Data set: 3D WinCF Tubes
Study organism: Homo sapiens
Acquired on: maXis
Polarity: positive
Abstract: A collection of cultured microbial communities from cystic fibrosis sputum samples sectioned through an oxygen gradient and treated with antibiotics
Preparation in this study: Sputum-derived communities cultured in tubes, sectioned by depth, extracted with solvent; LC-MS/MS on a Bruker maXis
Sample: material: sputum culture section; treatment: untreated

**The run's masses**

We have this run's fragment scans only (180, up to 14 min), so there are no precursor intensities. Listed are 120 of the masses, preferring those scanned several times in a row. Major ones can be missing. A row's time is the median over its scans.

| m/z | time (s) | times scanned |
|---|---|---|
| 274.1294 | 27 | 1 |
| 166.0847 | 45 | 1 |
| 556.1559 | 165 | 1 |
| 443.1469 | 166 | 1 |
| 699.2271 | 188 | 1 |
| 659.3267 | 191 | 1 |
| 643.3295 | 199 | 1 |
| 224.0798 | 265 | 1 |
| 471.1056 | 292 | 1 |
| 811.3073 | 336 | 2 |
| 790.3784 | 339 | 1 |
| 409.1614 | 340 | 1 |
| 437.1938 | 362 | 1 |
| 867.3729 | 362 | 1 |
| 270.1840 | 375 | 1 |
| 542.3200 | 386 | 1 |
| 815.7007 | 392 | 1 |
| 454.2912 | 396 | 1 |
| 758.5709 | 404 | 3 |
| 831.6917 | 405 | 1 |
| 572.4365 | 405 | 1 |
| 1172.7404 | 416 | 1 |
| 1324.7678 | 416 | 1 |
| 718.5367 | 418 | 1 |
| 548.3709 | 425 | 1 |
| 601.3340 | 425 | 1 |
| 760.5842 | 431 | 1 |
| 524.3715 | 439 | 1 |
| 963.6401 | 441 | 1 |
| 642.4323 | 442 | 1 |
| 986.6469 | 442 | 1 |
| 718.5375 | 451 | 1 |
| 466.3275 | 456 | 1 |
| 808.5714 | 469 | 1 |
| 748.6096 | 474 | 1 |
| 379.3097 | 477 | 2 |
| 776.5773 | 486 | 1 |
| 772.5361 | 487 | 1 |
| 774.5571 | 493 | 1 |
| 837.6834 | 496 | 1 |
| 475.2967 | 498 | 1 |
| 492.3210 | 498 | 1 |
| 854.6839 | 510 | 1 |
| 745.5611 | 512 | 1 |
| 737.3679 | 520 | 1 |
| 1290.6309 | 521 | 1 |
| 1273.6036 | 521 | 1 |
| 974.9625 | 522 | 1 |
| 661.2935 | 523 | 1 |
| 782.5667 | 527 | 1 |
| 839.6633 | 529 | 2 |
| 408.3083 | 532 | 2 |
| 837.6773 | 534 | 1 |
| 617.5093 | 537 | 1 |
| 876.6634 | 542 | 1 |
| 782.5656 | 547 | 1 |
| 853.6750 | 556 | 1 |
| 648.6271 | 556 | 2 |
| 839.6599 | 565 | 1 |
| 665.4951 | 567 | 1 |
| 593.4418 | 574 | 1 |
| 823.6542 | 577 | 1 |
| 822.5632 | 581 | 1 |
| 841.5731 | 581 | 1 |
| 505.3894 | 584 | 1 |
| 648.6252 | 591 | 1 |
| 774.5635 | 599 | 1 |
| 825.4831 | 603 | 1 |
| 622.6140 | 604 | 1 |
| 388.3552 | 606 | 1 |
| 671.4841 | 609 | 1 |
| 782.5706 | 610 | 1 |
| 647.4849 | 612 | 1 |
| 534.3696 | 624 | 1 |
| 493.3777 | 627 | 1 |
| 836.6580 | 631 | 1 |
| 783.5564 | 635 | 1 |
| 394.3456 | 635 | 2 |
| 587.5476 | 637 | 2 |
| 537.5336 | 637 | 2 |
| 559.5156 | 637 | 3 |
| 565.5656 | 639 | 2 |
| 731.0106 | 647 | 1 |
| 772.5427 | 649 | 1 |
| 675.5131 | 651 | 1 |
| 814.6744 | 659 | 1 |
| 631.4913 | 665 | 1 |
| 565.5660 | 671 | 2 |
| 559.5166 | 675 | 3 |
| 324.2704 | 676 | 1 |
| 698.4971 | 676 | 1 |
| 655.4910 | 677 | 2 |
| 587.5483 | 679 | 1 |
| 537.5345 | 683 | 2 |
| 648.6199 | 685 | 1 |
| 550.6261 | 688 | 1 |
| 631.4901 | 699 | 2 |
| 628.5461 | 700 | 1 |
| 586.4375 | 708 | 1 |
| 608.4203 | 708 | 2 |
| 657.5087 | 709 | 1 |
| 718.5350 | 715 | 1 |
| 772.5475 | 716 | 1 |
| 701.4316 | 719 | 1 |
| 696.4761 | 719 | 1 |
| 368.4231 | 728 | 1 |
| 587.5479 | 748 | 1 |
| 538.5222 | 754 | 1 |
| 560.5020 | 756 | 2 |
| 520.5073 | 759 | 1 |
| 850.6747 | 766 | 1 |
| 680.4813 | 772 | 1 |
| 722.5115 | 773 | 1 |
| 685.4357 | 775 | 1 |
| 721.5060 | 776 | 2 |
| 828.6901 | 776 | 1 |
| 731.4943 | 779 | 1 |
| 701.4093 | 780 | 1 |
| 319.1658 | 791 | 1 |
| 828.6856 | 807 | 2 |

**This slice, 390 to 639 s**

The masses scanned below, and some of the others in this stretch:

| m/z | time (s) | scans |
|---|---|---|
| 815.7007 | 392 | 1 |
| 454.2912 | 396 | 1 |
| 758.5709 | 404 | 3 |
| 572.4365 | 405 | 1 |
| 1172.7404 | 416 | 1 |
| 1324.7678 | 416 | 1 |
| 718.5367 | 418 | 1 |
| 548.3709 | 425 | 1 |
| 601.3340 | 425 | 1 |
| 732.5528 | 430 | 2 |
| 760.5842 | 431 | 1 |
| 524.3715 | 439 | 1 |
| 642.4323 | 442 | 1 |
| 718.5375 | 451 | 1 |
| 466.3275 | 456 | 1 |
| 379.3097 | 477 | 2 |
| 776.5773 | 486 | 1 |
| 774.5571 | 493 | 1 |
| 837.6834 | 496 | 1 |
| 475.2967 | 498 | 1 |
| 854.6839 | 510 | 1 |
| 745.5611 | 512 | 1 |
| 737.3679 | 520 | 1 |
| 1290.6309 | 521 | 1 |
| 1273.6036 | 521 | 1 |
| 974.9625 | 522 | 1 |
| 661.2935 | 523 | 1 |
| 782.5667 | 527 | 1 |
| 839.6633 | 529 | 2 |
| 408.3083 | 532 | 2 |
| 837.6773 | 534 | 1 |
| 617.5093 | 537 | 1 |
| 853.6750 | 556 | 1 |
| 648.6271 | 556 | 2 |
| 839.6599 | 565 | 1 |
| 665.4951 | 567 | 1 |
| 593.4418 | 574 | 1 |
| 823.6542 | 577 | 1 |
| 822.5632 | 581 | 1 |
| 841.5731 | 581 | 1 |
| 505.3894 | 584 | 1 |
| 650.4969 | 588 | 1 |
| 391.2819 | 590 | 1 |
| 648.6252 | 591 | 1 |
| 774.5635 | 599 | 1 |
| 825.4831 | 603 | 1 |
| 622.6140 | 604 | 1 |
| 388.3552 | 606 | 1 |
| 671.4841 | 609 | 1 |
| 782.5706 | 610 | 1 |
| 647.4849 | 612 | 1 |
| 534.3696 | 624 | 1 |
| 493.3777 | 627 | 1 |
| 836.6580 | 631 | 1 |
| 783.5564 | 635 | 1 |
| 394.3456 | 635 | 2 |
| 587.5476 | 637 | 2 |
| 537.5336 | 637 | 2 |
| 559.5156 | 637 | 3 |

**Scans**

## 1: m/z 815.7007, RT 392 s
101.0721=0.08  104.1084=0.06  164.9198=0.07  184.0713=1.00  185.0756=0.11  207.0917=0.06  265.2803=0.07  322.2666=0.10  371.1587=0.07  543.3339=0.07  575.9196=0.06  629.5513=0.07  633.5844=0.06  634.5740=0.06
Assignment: sphingomyelin; SM 42:1;O2; C47H95N2O6P; [M+H]+.

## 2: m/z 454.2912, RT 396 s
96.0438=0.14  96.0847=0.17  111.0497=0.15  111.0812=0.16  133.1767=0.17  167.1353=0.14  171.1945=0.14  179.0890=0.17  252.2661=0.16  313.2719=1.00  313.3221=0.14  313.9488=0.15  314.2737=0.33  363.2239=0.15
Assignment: Fragments are those of a lysophosphatidylethanolamine. Mass fits LPE 16:0, C21H44NO7P, as [M+H]+. Branching and the place of the chain on the backbone are not determined.
Peaks: 96.0438 C5H6NO+ | 111.0812 C7H11O+ | 252.2661 C17H34N+ | 313.2719 C19H37O3+ loss of C2H8NO4P

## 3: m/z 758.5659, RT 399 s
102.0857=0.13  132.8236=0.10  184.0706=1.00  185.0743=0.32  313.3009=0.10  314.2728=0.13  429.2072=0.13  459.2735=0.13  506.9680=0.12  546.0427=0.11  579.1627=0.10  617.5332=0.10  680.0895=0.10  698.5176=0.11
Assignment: phosphatidylcholine; PC 34:2; C42H80NO8P; [M+H]+.

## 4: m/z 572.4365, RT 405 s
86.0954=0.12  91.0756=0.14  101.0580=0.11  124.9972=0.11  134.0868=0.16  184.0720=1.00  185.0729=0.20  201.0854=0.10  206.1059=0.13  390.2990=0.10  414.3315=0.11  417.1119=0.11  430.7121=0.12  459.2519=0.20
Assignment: Low-mass fragments fit 91.0756 C4H11O2+, 86.0954 C5H12N+. Formula: undetermined. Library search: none.

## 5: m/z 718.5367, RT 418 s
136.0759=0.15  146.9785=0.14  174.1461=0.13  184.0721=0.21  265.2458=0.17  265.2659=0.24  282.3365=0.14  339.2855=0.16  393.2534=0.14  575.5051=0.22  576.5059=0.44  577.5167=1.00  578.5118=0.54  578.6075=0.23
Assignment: Composition C39H77NO8P+; not identified further. Class: Glycerophospholipids.
Peaks: 136.0759 C8H10NO+ | 339.2855 C21H39O3+ | 575.5051 C37H67O4+ | 576.5059 C33H71NO4P+ loss of C6H6O4 | 577.5167 C37H69O4+ loss of C2H8NO4P | 578.5118 C36H68NO4+ loss of C3H9O4P

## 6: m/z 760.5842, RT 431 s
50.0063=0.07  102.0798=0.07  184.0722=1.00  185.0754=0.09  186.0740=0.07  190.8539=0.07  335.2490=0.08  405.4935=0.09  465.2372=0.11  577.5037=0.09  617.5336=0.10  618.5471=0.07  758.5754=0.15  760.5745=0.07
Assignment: Level 3: PC 34:1 | C42H82NO8P | [M+H]+. Only the total of carbons and double bonds is known.

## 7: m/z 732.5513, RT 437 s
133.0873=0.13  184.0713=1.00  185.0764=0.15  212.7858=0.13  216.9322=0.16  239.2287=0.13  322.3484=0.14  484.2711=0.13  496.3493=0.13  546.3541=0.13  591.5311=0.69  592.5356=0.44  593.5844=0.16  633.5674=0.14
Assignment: Composition C40H79NO8P+; not identified further. Class: Glycerophospholipids.
Peaks: 322.3484 C22H44N+ | 546.3541 C28H53NO7P+ loss of C12H26O | 591.5311 C38H71O4+ loss of C2H8NO4P | 592.5356 C34H75NO4P+ loss of C6H4O4 | 593.5844 C39H77O3+ loss of CH2NO5P

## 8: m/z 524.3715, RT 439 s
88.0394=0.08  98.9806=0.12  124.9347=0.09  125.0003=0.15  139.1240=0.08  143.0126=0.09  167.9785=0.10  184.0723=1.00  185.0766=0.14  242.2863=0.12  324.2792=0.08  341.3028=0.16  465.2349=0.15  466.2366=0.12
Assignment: Composition C26H55NO7P+; not identified further. Class: Glycerophospholipids.
Peaks: 88.0394 C3H6NO2+ | 125.0003 C2H6O4P+ | 341.3028 C21H41O3+ loss of C5H14NO4P

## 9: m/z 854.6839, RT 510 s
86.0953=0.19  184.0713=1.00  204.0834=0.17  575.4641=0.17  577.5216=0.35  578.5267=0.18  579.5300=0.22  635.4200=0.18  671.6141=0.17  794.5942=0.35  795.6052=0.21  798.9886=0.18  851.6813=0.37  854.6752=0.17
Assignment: Ion formula probably C47H95N2NaO7P+. The selected precursor is its M+1 isotope peak.

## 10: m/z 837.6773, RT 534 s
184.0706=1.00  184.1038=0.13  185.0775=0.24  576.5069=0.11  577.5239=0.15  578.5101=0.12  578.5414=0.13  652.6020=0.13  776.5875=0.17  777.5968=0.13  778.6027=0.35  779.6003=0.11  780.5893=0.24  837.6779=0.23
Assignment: Ion formula probably C49H94N2O6P+. A better scan would help confirm this.

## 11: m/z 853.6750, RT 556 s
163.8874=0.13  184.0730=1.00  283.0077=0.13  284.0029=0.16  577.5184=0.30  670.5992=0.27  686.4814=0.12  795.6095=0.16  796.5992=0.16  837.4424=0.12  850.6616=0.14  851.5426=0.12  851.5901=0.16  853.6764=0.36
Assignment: Ion formula probably C49H94N2O7P+. A better scan would help confirm this.

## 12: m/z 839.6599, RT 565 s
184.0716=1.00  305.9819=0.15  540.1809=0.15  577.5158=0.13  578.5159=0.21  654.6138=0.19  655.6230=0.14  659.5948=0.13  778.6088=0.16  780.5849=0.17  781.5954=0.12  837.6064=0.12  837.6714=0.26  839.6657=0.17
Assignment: Ion formula probably C48H92N2O7P+. A better scan would help confirm this.
Peaks: 654.6138 C44H80NO2+ loss of C4H12NO5P | 778.6088 C46H85NO6P+ loss of C2H7NO | 780.5849 C45H83NO7P+ loss of C3H9N | 839.6657 precursor

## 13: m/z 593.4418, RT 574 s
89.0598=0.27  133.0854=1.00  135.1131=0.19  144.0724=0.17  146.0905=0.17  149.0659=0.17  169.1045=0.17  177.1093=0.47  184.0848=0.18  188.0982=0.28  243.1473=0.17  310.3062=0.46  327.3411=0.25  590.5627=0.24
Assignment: Low-mass fragments fit 89.0598 C4H9O2+. Often a marker: 89.0598 (polyethylene glycol unit); isomers are possible. Formula: undetermined. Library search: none.

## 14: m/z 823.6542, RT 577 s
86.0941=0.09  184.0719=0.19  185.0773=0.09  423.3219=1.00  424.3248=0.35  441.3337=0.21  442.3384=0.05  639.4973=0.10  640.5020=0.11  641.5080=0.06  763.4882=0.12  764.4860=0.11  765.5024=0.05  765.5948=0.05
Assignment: Ion formula probably C54H88NaO4+.

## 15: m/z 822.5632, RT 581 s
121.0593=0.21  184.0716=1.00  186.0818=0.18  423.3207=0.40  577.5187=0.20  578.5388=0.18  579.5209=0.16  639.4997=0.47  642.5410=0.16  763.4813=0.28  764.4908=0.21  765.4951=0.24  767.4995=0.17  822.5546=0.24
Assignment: Probably PC 38:6;O, C46H80NO9P, as [M+H]+. A better scan would help confirm this.
Peaks: 577.5187 C37H69O4+ | 642.5410 C41H72NO4+ loss of C5H9O5P | 822.5546 precursor

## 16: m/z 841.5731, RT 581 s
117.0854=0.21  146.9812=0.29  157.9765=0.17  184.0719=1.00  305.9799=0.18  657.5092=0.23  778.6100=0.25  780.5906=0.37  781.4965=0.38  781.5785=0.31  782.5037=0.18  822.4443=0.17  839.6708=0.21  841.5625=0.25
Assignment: Ion formula probably C46H83NO10P+. The selected precursor is its M+1 isotope peak.

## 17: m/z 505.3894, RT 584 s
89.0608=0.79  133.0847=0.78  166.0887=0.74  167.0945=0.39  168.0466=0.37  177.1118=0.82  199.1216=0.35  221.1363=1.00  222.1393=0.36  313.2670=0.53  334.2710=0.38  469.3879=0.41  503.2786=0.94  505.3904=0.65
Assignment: Ion formula probably C31H53O5+. A better scan would help confirm this. Some main peaks are unassigned, so the spectrum may be mixed.

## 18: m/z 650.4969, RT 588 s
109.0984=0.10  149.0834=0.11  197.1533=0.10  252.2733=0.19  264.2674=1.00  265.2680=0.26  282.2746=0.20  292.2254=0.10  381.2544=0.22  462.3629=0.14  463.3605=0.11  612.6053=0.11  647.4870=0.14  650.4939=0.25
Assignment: Ion formula probably C36H69NNaO7+. Another ion of the same compound would help confirm this.
Peaks: 197.1533 C12H21O2+ | 463.3605 C25H51O7+ loss of C11H18NNa | 650.4939 precursor

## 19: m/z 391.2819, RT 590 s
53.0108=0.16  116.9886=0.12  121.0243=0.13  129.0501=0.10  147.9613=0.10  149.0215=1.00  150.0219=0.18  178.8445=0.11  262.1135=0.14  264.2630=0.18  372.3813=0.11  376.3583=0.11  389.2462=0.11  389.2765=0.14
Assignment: Ion formula probably C24H39O4+. A better scan would help confirm this. Some main peaks are unassigned, so the spectrum may be mixed.

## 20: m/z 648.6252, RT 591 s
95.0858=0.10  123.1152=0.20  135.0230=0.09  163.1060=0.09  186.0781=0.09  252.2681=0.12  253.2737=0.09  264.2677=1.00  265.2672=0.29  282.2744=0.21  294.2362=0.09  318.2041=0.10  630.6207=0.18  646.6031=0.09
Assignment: Probably Cer 42:2;O2, C42H81NO3, as [M+H]+.
Peaks: 95.0858 C7H11+ | 123.1152 C9H15+ | 252.2681 C17H34N+ | 264.2677 C18H34N+ | 630.6207 C42H80NO2+ loss of H2O

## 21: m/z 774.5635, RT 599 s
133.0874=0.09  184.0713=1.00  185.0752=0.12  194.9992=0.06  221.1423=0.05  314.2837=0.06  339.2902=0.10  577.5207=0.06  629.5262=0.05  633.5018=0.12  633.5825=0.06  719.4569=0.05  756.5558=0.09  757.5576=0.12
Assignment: Probably PC 34:2;O, C42H80NO9P, as [M+H]+.
Peaks: 314.2837 C22H36N+ | 339.2902 C21H39O3+ | 629.5262 C37H74O5P+ loss of C5H7NO4 | 633.5825 C41H77O4+ loss of CH4NO5P | 756.5558 C42H79NO8P+ loss of H2O

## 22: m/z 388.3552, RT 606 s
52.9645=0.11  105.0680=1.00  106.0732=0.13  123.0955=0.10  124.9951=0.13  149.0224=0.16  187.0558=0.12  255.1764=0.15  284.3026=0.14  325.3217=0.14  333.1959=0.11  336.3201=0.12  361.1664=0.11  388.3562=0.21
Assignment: Ion formula probably C26H46NO+. A better scan would help confirm this. Some main peaks are unassigned, so the spectrum may be mixed.

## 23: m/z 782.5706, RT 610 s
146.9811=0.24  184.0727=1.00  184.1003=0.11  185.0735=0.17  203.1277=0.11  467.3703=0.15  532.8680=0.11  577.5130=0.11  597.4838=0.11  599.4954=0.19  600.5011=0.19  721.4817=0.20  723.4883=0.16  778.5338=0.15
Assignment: Probably PC 36:4, C44H80NO8P, as [M+H]+.
Peaks: 203.1277 C10H19O4+ | 467.3703 C28H51O5+ | 723.4883 C41H72O8P+ loss of C3H9N

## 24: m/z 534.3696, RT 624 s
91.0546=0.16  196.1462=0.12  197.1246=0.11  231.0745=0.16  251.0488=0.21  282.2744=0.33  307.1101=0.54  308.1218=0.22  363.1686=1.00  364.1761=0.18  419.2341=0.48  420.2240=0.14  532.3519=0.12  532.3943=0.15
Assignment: Ion formula probably C31H53NO4P+. A better scan would help confirm this.
Peaks: 91.0546 C7H7+ | 307.1101 C16H20O4P+ | 363.1686 C20H28O4P+ loss of C11H25N | 419.2341 C24H36O4P+ loss of C7H17N
Possible structures for C31H49O4P [M+NH4]+ (probability): CC(C)OP(=O)(Oc1ccc(C(C)(C)C)cc1C(C)(C)C)Oc1ccc(C(C)(C)C)cc1C(C)(C)C (in silico): 6% | CCCOP(=O)(Oc1ccc(C(C)(C)C)cc1C(C)(C)C)Oc1ccc(C(C)(C)C)cc1C(C)(C)C (in silico): 4% | none of these: 90%

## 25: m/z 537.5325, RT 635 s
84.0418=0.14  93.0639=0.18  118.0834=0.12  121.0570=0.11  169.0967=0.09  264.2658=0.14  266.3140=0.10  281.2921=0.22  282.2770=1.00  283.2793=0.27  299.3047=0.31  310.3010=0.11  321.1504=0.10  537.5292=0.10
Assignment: Ion formula probably C34H69N2O2+. A better scan would help confirm this.
Peaks: 264.2658 C18H34N+ | 281.2921 C18H37N2+ | 282.2770 C18H36NO+ | 299.3047 C18H39N2O+ | 537.5292 precursor
Possible structures for C34H68N2O2 [M+H]+ (probability): N-[2-(hexadecanoylamino)ethyl]hexadecanamide, CCCCCCCCCCCCCCCC(=O)NCCNC(=O)CCCCCCCCCCCCCCC: 24% | none of these: 76%

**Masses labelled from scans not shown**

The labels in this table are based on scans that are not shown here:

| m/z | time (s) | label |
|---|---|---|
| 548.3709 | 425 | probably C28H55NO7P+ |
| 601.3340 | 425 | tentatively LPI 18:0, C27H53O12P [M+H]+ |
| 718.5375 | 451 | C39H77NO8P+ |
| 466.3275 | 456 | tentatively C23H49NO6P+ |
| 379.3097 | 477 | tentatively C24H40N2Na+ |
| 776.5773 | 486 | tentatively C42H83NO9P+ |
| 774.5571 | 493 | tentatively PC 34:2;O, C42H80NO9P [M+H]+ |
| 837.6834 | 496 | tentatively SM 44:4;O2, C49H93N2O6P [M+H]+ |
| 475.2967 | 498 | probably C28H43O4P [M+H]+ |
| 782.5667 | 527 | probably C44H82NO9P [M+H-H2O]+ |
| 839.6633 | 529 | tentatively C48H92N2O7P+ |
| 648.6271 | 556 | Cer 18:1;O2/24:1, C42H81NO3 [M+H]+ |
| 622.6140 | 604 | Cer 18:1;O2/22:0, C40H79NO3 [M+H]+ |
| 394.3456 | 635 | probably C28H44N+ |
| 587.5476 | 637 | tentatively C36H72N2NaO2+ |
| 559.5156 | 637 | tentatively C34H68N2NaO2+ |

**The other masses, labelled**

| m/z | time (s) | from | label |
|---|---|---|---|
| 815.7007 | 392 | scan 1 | SM 42:1;O2, C47H95N2O6P [M+H]+ |
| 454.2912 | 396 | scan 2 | LPE 16:0, C21H44NO7P [M+H]+ |
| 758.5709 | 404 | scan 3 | PC 34:2, C42H80NO8P [M+H]+ |
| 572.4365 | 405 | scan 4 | not assigned |
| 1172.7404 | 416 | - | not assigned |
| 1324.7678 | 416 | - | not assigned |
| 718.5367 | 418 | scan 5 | C39H77NO8P+ |
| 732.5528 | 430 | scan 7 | C40H79NO8P+ |
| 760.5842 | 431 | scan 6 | PC 34:1, C42H82NO8P [M+H]+ |
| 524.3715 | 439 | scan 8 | C26H55NO7P+ |
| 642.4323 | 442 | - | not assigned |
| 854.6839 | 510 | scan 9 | perhaps an isotope peak of C47H95N2NaO7P+ |
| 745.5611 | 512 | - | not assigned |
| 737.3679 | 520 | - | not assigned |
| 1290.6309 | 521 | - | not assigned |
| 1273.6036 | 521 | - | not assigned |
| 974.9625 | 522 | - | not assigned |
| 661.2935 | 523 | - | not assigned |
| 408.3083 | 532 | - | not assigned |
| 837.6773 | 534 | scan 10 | tentatively C49H94N2O6P+ |
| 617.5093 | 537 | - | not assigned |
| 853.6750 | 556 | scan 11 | tentatively C49H94N2O7P+ |
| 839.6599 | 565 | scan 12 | tentatively C48H92N2O7P+ |
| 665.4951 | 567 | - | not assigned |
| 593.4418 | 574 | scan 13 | not assigned |
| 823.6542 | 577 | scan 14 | tentatively C54H88NaO4+ |
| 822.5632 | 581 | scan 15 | likely PC 38:6;O, C46H80NO9P [M+H]+ |
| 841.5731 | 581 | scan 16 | perhaps an isotope peak of C46H83NO10P+ |
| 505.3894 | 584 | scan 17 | tentatively C31H53O5+ (the spectrum may be mixed) |
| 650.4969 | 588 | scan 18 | tentatively C36H69NNaO7+ |
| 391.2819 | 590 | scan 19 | tentatively C24H39O4+ (the spectrum may be mixed) |
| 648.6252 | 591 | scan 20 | likely Cer 42:2;O2, C42H81NO3 [M+H]+ |
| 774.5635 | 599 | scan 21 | likely PC 34:2;O, C42H80NO9P [M+H]+ |
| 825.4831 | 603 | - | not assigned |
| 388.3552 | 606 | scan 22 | tentatively C26H46NO+ (the spectrum may be mixed) |
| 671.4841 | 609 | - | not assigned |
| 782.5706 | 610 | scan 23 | likely PC 36:4, C44H80NO8P [M+H]+ |
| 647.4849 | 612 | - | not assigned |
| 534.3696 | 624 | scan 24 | tentatively C31H53NO4P+ |
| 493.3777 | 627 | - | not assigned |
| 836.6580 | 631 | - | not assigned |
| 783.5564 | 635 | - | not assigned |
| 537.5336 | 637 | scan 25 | tentatively C34H69N2O2+ |